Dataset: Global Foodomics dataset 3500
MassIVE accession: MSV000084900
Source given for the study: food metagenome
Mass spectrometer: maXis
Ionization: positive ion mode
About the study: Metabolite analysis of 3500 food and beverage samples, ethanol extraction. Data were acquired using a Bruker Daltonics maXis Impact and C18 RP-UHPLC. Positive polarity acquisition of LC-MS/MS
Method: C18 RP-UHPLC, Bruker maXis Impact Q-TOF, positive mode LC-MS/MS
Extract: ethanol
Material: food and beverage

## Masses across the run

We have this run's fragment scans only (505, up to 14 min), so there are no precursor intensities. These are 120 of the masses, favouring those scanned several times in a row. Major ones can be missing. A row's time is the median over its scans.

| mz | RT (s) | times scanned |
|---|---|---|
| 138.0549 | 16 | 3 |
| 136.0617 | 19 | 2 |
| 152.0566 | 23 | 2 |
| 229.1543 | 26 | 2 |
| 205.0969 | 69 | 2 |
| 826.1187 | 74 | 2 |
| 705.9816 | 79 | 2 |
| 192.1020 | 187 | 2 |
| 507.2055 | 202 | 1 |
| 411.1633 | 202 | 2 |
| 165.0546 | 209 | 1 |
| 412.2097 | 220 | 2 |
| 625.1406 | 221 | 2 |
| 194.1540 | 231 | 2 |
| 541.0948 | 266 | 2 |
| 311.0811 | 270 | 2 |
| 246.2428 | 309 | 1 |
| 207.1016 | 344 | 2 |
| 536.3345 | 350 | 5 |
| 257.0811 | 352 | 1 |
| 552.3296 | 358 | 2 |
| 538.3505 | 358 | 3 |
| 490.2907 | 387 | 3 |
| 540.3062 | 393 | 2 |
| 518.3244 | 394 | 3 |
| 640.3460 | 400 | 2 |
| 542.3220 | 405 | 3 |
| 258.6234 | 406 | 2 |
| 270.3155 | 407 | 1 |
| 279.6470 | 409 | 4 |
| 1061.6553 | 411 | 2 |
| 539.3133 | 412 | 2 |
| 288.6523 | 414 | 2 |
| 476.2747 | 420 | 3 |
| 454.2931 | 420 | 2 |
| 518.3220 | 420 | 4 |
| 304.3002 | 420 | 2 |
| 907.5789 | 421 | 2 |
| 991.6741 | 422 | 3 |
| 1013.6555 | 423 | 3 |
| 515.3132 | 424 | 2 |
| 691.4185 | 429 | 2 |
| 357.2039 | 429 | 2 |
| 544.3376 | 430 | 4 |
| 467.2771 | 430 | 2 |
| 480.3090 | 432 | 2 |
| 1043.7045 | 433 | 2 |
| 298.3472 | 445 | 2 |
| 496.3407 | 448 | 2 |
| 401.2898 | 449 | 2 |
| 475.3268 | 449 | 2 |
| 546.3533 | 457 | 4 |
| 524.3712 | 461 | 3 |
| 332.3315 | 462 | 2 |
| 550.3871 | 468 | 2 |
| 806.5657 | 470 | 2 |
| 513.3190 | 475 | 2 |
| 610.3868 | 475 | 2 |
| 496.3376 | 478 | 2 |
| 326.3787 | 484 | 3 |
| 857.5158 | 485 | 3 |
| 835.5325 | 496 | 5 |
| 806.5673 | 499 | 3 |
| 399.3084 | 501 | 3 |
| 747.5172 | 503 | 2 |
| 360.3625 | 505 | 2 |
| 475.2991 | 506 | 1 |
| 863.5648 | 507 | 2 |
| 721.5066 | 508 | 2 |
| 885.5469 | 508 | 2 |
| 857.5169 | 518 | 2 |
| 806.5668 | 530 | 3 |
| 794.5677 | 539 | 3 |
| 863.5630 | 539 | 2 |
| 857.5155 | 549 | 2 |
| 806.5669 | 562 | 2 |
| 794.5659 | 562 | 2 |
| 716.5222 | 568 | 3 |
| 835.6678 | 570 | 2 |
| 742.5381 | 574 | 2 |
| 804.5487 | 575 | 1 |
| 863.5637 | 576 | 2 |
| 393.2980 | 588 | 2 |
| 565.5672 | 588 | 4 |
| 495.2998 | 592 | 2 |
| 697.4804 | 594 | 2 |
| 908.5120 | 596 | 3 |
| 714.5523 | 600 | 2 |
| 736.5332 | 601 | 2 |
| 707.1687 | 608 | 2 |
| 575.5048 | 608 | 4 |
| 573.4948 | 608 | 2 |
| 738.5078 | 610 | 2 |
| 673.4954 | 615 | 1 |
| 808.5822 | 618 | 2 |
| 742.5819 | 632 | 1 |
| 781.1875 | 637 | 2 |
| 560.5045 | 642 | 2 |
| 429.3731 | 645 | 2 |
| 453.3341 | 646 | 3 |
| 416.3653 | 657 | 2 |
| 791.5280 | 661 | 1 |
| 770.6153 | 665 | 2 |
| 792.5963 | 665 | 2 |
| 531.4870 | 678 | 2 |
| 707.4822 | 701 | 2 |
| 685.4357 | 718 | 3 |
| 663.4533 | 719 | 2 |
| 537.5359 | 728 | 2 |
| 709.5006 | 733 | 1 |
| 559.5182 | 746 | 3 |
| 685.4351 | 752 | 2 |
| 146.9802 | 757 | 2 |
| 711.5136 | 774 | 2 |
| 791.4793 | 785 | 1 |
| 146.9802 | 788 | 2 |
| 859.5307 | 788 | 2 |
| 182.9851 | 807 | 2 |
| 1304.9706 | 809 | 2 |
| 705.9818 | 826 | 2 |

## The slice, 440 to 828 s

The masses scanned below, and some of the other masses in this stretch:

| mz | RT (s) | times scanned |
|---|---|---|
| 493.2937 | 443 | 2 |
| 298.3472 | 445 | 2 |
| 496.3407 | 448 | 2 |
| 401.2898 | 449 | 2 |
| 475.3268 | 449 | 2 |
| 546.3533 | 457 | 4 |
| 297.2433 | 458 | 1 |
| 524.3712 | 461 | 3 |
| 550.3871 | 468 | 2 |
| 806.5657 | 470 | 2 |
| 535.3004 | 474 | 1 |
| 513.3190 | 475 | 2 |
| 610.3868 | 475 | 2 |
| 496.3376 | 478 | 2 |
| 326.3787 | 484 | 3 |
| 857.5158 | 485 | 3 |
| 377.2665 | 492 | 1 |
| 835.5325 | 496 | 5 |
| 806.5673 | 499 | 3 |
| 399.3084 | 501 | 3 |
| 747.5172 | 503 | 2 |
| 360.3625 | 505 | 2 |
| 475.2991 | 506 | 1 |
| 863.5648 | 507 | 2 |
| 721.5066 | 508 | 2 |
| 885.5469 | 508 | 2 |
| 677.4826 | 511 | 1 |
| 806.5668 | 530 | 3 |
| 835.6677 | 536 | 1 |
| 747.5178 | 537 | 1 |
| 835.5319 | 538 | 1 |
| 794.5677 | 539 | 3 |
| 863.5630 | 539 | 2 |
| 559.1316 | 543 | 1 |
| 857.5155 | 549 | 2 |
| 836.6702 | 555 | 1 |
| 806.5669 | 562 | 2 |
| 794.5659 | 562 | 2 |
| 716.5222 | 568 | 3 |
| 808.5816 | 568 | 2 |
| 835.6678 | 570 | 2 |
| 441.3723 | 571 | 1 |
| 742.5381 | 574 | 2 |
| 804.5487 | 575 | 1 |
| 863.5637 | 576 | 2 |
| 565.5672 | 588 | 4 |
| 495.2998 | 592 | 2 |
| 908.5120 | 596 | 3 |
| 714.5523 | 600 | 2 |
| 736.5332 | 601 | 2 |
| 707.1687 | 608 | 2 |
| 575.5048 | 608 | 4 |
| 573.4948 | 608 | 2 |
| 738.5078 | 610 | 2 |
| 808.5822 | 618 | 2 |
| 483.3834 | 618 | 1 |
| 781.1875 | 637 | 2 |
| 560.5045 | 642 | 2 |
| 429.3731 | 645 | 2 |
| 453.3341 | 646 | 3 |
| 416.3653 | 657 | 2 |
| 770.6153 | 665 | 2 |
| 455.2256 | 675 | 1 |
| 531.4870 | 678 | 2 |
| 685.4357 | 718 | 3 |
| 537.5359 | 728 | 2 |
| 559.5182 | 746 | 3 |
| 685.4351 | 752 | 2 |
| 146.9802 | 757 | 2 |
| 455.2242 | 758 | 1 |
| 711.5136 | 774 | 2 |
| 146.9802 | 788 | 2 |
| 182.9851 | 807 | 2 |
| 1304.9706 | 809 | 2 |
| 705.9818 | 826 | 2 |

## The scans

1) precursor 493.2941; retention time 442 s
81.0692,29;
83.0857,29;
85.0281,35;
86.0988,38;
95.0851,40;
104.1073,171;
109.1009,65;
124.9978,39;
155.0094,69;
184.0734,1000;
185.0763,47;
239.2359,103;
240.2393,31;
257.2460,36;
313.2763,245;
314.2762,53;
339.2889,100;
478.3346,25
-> Low-mass fragments fit 109.1009 C8H13+, 104.1073 C5H14NO+. Commonly read as 104.1073 (choline), though other structures fit. Formula: undetermined. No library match.

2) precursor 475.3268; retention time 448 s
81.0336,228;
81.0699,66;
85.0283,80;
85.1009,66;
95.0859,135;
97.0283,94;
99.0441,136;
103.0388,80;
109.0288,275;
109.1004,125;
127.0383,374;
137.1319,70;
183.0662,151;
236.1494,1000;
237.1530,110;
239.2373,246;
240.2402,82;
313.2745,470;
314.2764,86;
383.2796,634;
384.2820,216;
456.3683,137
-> Mass differences fit C6H10O5 to 313.2745. Low-mass fragments fit 137.1319 C10H17+, 109.0288 C6H5O2+, 103.0388 C4H7O3+, 99.0441 C5H7O2+, 97.0283 C5H5O2+, 95.0859 C7H11+, 85.1009 C6H13+, 85.0283 C4H5O2+, 81.0699 C6H9+, 81.0336 C5H5O+. Formula: undetermined. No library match.

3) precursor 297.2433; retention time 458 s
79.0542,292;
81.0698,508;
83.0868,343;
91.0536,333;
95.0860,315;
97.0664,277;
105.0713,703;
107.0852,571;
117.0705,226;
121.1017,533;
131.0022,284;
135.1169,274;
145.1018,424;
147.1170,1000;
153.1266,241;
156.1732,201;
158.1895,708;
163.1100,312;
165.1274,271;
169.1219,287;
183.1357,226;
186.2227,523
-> Best ion formula, uncertain: C18H33O3+.
Fragment ions:
- 169.1219 C10H17O2+ (C8H16O lost)
- 165.1274 C11H17O+ (C7H16O2 lost)
- 153.1266 C10H17O+ (C8H16O2 lost)
- 147.1170 C11H15+
- 145.1018 C11H13+
- 135.1169 C10H15+ (C8H18O3 lost)
- 121.1017 C9H13+ (C9H20O3 lost)
- 117.0705 C9H9+
- 107.0852 C8H11+ (C10H22O3 lost)
- 95.0860 C7H11+
- 91.0536 C7H7+
- 81.0698 C6H9+
- 79.0542 C6H7+

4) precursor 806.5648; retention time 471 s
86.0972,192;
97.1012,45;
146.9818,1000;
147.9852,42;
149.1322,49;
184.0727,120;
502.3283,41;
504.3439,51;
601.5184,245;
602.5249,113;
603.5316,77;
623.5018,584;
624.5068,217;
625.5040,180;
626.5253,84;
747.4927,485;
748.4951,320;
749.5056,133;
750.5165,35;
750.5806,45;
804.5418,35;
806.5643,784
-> Best ion formula, uncertain: C44H82NNaO8P+. Class: Glycerophospholipids.
Fragment ions:
- 806.5643 precursor
- 747.4927 C41H73NaO8P+ (C3H9N lost)
- 603.5316 C37H72NaO4+
- 149.1322 C11H17+
- 146.9818 C2H5NaO4P+
- 97.1012 C7H13+
- 86.0972 C5H12N+

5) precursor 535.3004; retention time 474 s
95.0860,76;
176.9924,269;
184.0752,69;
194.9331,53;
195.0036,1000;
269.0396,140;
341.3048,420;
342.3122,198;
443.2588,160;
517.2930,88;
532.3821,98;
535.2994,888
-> Likely the lipid LPG 18:0 (C24H49O9P, [M+Na]+).
Fragment ions:
- 535.2994 precursor
- 341.3048 C21H41O3+ (C3H8NaO6P lost)
- 269.0396 C6H15NaO8P+
- 195.0036 C3H9NaO6P+
- 176.9924 C3H7NaO5P+
- 95.0860 C7H11+

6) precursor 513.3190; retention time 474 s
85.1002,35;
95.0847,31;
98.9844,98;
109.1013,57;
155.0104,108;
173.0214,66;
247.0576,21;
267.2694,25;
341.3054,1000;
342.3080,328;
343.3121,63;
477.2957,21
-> Appears at about the same time as scan 5, and the two masses fit one molecule, C24H49O9P, as [M+Na]+ there and [M+H]+ here. A weak lead: LPG 18:0, C24H49O9P, [M+H]+.
Fragment ions:
- 341.3054 C21H41O3+ (C3H9O6P lost)
- 173.0214 C3H10O6P+
- 155.0104 C3H8O5P+
- 109.1013 C8H13+
- 98.9844 H4O4P+

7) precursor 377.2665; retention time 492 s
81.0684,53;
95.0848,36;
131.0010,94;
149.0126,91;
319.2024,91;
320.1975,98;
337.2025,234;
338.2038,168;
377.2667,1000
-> The ion is C21H38NaO4+. Another ion of the same compound would help confirm this.

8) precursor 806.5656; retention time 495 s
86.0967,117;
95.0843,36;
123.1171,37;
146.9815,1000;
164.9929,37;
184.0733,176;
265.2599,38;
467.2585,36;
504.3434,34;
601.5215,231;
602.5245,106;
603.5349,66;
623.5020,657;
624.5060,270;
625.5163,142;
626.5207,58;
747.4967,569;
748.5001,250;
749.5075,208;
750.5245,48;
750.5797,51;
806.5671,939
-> Best ion formula, uncertain: C44H82NNaO8P+. Class: Glycerophospholipids.
Fragment ions:
- 749.5075 C41H75NaO8P+ (C3H7N lost)
- 603.5349 C39H71O4+
- 601.5215 C42H67NO+•
- 146.9815 C2H5NaO4P+
- 86.0967 C5H12N+

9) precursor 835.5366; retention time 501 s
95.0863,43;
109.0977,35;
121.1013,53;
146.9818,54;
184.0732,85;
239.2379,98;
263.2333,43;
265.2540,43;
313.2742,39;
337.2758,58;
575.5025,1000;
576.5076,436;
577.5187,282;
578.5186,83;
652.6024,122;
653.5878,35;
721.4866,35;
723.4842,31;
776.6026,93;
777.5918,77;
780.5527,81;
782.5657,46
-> A weak lead: PI 34:2, C43H79O13P, [M+H]+.
Fragment ions:
- 577.5187 C37H69O4+
- 575.5025 C37H67O4+
- 121.1013 C9H13+
- 95.0863 C7H11+

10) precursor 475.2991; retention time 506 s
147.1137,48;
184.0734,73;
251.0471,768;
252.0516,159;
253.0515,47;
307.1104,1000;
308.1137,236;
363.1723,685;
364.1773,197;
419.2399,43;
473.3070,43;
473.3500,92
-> Likely formula C28H43O4P ([M+H]+, ion C28H44O4P+).

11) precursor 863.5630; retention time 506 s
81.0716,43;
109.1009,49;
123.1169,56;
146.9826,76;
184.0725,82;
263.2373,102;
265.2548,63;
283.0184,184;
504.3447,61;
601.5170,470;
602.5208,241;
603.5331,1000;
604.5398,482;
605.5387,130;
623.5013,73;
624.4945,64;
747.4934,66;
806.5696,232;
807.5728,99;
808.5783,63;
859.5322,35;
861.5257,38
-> Likely the lipid PI 36:2 (C45H83O13P, [M+H]+). Another ion of the same compound would help confirm this.
Fragment ions:
- 747.4934 C43H72O8P+
- 623.5013 C34H72O7P+
- 604.5398 C39H72O4+•
- 603.5331 C39H71O4+
- 601.5170 C39H69O4+
- 263.2373 C18H31O+
- 123.1169 C9H15+
- 109.1009 C8H13+

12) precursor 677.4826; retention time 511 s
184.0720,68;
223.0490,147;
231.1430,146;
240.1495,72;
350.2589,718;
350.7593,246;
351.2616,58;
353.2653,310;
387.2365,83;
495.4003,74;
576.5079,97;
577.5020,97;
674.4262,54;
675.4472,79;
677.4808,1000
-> Best ion formula, uncertain: C34H70NaO11+. Another ion of the same compound would help confirm this.
Fragment ions:
- 677.4808 precursor
- 495.4003 C28H56NaO5+ (C6H14O6 lost)
- 387.2365 C18H36NaO7+
- 353.2653 C19H38NaO4+

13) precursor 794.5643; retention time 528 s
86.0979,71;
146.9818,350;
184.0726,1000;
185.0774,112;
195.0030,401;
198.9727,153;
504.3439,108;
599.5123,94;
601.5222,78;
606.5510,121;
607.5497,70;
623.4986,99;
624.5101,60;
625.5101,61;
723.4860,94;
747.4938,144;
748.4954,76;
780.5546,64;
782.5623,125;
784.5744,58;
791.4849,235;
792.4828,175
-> Best ion formula, uncertain: C43H82NNaO8P+.
Fragment ions:
- 599.5123 C34H73NaO4P+ (C9H9NO4 lost)
- 195.0030 C3H9NaO6P+
- 146.9818 C2H5NaO4P+

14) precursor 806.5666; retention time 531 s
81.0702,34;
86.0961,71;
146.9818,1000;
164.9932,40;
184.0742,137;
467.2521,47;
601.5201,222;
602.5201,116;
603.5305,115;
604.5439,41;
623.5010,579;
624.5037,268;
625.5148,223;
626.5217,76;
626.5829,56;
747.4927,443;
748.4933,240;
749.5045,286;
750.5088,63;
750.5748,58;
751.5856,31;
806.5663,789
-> Best ion formula, uncertain: C44H82NNaO8P+. Class: Glycerophospholipids.
Fragment ions:
- 750.5748 C42H82NNaO6P+ (C2O2 lost)
- 747.4927 C41H73NaO8P+ (C3H9N lost)
- 626.5829 C40H77NNaO2+ (C4H5O6P lost)
- 603.5305 C37H72NaO4+
- 601.5201 C39H69O4+
- 467.2521 C23H41NaO6P+
- 184.0742 C5H15NO4P+
- 146.9818 C2H5NaO4P+
- 86.0961 C5H12N+

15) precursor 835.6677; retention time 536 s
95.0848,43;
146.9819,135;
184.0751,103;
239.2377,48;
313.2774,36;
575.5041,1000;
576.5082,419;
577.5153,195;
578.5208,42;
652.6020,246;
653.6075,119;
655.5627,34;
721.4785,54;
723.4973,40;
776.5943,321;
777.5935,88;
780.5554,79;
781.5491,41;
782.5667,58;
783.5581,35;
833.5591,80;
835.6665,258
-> Likely the lipid SM 42:2;O2 (C47H93N2O6P, [M+Na]+).
Fragment ions:
- 835.6665 precursor
- 776.5943 C44H84NNaO6P+ (C3H9N lost)
- 239.2377 C16H31O+
- 184.0751 C12H10NO+
- 146.9819 C2H5NaO4P+
- 95.0848 C7H11+

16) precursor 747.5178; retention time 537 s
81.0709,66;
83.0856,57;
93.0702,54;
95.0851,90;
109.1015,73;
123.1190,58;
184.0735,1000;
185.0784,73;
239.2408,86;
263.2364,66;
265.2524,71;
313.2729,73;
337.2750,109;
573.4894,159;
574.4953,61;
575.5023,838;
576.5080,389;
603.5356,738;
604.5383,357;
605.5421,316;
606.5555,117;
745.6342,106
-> Low-mass fragments fit 109.1015 C8H13+, 95.0851 C7H11+, 93.0702 C7H9+, 83.0856 C6H11+. Formula: undetermined. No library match.

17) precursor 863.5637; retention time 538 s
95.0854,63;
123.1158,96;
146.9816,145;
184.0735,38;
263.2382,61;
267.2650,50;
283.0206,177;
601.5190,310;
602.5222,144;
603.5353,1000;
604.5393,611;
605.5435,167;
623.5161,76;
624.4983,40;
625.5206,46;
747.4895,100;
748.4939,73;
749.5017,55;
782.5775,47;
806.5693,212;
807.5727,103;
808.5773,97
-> Likely the lipid PI 36:2 (C45H83O13P, [M+H]+). Another ion of the same compound would help confirm this.
Fragment ions:
- 623.5161 C38H72O4P+
- 603.5353 C39H71O4+
- 601.5190 C39H69O4+
- 283.0206 C8H12O9P+
- 123.1158 C9H15+
- 95.0854 C7H11+

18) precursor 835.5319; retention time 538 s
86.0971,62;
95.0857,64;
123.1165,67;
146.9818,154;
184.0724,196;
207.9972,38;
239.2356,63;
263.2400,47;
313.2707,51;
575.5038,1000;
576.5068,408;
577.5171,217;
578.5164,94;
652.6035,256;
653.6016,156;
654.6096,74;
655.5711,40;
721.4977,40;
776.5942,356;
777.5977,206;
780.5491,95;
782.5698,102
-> Likely formula C43H79O13P ([M+H]+, ion C43H80O13P+).

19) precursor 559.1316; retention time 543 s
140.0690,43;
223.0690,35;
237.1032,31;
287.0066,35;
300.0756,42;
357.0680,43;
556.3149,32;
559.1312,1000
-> Reads as siloxane background ion. This scan alone may not settle the call.

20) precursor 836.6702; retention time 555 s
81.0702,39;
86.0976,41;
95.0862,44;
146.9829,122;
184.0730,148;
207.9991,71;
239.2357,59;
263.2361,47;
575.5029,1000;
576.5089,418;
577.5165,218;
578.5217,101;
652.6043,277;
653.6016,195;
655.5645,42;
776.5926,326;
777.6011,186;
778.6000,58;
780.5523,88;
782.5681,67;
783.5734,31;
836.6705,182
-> Best ion formula, uncertain: C47H93N2NaO6P+. The selected precursor is its M+1 isotope peak.

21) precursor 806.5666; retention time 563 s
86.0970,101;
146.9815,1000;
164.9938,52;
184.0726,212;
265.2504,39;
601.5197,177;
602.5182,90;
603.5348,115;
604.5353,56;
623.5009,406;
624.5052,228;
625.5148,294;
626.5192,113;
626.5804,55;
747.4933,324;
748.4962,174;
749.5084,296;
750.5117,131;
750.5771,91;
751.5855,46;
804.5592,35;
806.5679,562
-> Best ion formula, uncertain: C44H82NNaO8P+. Class: Glycerophospholipids.
Fragment ions:
- 806.5679 precursor
- 749.5084 C41H75NaO8P+ (C3H7N lost)
- 747.4933 C41H73NaO8P+ (C3H9N lost)
- 603.5348 C39H71O4+
- 601.5197 C39H69O4+
- 146.9815 C2H5NaO4P+
- 86.0970 C5H12N+

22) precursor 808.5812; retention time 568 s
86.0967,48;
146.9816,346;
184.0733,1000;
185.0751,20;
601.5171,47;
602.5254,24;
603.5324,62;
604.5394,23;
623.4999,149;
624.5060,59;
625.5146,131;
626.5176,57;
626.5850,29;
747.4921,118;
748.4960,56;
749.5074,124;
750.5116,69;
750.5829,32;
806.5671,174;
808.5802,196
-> A weak lead: PC 38:5, C46H82NO8P, [M+H]+.
Fragment ions:
- 808.5802 precursor
- 625.5146 C34H74O7P+ (C12H9NO lost)
- 623.4999 C34H72O7P+ (C12H11NO lost)
- 603.5324 C39H71O4+
- 601.5171 C39H69O4+
- 184.0733 C5H15NO4P+
- 86.0967 C5H12N+

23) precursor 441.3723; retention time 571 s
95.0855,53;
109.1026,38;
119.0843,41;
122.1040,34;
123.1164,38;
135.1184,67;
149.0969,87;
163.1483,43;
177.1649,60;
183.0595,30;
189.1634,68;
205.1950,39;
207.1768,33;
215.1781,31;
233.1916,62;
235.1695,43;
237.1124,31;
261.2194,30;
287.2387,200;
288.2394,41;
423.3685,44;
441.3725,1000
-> The ion is C30H49O2+. This scan alone may not settle the call.

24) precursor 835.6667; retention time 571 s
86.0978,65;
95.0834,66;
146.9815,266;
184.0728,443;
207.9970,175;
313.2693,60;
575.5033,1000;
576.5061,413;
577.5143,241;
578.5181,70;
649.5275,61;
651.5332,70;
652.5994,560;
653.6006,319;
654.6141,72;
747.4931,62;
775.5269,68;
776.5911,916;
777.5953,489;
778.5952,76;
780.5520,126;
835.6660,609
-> Likely the lipid SM 42:2;O2 (C47H93N2O6P, [M+Na]+).
Fragment ions:
- 835.6660 precursor
- 776.5911 C44H84NNaO6P+ (C3H9N lost)
- 654.6141 C42H81NNaO2+ (C5H12NO4P lost)
- 652.5994 C42H79NNaO2+ (C5H14NO4P lost)
- 207.9970 C3H8NNaO6P+
- 146.9815 C2H5NaO4P+

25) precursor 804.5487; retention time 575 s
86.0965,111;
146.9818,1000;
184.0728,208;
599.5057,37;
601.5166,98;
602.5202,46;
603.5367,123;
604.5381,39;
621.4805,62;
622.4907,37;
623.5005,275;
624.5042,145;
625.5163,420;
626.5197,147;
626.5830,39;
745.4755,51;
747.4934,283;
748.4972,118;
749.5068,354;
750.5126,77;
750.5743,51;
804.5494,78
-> Best ion formula, uncertain: C44H80NNaO8P+. Class: Glycerophospholipids.
Fragment ions:
- 804.5494 precursor
- 749.5068 C41H75NaO8P+ (C3H5N lost)
- 747.4934 C41H73NaO8P+ (C3H7N lost)
- 745.4755 C41H71NaO8P+ (C3H9N lost)
- 146.9818 C2H5NaO4P+
- 86.0965 C5H12N+

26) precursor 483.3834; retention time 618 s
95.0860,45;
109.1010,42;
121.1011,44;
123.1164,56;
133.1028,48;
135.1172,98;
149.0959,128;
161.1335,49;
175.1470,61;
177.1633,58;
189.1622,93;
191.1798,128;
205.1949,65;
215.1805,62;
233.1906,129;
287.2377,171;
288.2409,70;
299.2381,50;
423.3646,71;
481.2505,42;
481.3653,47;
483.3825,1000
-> [M+H]+ of C32H50O3; a weak lead is CC(=O)OC1CCC2(C)C(CCC3(C)C2C(=O)C=C2C4C(C)C(C)CCC4(C)CCC23C)C1(C)C or something close to it.

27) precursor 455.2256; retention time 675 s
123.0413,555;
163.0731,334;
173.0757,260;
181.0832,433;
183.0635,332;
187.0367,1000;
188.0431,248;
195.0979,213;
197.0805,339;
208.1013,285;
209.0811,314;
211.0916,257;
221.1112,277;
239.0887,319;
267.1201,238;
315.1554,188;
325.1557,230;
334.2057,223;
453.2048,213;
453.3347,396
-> Best ion formula, uncertain: C21H36NaO9+. This scan alone may not settle the call.
Fragment ions:
- 267.1201 C12H20NaO5+ (C9H16O4 lost)
- 239.0887 C10H16NaO5+
- 209.0811 C11H13O4+
- 197.0805 C10H13O4+
- 183.0635 C7H12NaO4+
- 181.0832 C8H14NaO3+
- 163.0731 C8H12NaO2+
- 123.0413 C5H8NaO2+

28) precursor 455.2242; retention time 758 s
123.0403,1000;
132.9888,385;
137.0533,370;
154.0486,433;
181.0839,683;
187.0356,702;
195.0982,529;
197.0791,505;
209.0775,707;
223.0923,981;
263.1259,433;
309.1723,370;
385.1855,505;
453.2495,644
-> Likely formula C21H36O9 ([M+Na]+, ion C21H36NaO9+). This scan alone may not settle the call.
Fragment ions:
- 385.1855 C19H29O8+
- 263.1259 C13H20NaO4+ (C8H16O5 lost)
- 209.0775 C9H14NaO4+
- 197.0791 C8H14NaO4+
- 195.0982 C9H16NaO3+
- 181.0839 C8H14NaO3+

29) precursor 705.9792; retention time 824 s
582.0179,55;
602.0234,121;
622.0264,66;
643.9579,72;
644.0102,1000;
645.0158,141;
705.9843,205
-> Formula candidates: C19H22FKNO20S2+, score 0.89. The first would be C19H22FNO20S2 as [M+K]+. Under C19H22FKNO20S2+: peaks explained: 643.9579 C17H16FKNO20S+, 622.0264 C19H21KNO20+, 602.0234 C17H22FKNO17S+. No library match.

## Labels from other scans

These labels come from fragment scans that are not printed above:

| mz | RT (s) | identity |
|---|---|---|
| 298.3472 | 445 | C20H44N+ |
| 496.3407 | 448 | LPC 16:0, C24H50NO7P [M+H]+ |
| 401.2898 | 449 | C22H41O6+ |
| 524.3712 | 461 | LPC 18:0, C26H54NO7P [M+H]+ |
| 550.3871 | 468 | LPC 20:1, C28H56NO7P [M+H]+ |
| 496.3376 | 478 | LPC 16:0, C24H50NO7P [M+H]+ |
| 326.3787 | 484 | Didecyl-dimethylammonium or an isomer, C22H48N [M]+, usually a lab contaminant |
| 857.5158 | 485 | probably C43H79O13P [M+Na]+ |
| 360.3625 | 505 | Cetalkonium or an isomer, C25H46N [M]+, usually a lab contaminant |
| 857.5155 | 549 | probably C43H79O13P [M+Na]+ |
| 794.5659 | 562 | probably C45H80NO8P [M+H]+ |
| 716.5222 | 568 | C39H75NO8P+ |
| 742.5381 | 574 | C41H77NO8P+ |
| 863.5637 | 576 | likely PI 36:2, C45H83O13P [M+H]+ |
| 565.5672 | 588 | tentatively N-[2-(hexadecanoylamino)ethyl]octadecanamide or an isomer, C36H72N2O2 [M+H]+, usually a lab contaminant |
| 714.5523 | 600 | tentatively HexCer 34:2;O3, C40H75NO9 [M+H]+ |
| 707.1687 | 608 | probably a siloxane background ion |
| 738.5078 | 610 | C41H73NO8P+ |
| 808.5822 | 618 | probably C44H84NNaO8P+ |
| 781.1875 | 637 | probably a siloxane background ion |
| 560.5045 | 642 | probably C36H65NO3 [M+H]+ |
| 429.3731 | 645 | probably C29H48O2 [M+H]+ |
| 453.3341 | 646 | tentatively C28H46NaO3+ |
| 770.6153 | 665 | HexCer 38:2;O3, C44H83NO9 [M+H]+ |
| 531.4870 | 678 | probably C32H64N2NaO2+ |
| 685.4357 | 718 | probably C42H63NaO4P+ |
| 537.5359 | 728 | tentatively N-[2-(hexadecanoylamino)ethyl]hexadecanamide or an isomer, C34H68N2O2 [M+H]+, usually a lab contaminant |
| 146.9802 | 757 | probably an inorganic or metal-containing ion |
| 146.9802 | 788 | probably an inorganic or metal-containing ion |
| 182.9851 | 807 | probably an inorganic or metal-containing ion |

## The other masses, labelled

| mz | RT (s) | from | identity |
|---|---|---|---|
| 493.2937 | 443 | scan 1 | unknown |
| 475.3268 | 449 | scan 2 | unknown |
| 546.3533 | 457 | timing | probably [M+Na]+ of the molecule that gives 524.3712 (LPC 18:0) |
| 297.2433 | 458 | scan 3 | tentatively C18H33O3+ |
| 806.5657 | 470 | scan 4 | tentatively C44H82NNaO8P+ |
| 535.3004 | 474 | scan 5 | likely LPG 18:0, C24H49O9P [M+Na]+ |
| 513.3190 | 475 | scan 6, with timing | probably [M+H]+ of the molecule that gives 535.3004 (likely LPG 18:0) |
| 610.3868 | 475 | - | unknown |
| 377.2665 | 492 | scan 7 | probably C21H38NaO4+ |
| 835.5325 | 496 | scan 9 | tentatively PI 34:2, C43H79O13P [M+H]+ |
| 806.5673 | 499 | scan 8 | tentatively C44H82NNaO8P+ |
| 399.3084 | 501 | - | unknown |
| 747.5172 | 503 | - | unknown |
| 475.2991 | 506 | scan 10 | probably C28H43O4P [M+H]+ |
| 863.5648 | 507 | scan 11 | likely PI 36:2, C45H83O13P [M+H]+ |
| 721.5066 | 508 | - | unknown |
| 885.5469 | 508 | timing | probably [M+Na]+ of the molecule that gives 863.5648 (likely PI 36:2) |
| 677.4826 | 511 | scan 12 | tentatively C34H70NaO11+ |
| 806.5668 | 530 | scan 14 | tentatively C44H82NNaO8P+ |
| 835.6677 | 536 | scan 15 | likely SM 42:2;O2, C47H93N2O6P [M+Na]+ |
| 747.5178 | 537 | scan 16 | unknown |
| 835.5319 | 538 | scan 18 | probably C43H79O13P [M+H]+ |
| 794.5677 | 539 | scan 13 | tentatively C43H82NNaO8P+ |
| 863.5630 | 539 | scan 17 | likely PI 36:2, C45H83O13P [M+H]+ |
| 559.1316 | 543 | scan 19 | probably a siloxane background ion |
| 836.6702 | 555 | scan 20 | perhaps an isotope peak of C47H93N2NaO6P+ |
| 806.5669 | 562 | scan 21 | tentatively C44H82NNaO8P+ |
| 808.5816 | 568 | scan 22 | tentatively PC 38:5, C46H82NO8P [M+H]+ |
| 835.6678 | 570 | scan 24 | likely SM 42:2;O2, C47H93N2O6P [M+Na]+ |
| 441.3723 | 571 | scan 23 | probably C30H49O2+ |
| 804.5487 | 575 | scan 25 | tentatively C44H80NNaO8P+ |
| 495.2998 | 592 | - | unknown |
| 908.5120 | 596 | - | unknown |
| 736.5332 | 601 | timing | probably [M+Na]+ of the molecule that gives 714.5523 (tentatively HexCer 34:2;O3) |
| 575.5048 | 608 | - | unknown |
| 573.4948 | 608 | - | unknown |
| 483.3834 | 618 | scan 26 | tentatively CC(=O)OC1CCC2(C)C(CCC3(C)C2C(=O)C=C2C4C(C)C(C)CCC4(C)CCC23C)C1(C)C or an isomer, C32H50O3 [M+H]+ |
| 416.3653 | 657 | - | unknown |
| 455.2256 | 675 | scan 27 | tentatively C21H36NaO9+ |
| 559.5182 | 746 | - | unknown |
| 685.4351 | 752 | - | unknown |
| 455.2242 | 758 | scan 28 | probably C21H36O9 [M+Na]+ |
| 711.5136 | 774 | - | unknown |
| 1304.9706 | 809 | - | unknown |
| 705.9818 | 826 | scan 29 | unknown |

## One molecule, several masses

- At 461 s, 2 masses probably come from one molecule, LPC 18:0 (C26H54NO7P): 524.3712 [M+H]+ and 546.3533 [M+Na]+.
- At 474 s, 2 masses probably come from one molecule, likely LPG 18:0 (C24H49O9P): 535.3004 [M+Na]+ and 513.3190 [M+H]+.
- At 507 s, 2 masses probably come from one molecule, likely PI 36:2 (C45H83O13P): 863.5648 [M+H]+ and 885.5469 [M+Na]+.
- At 600 s, 2 masses probably come from one molecule, tentatively HexCer 34:2;O3 (C40H75NO9): 714.5523 [M+H]+ and 736.5332 [M+Na]+.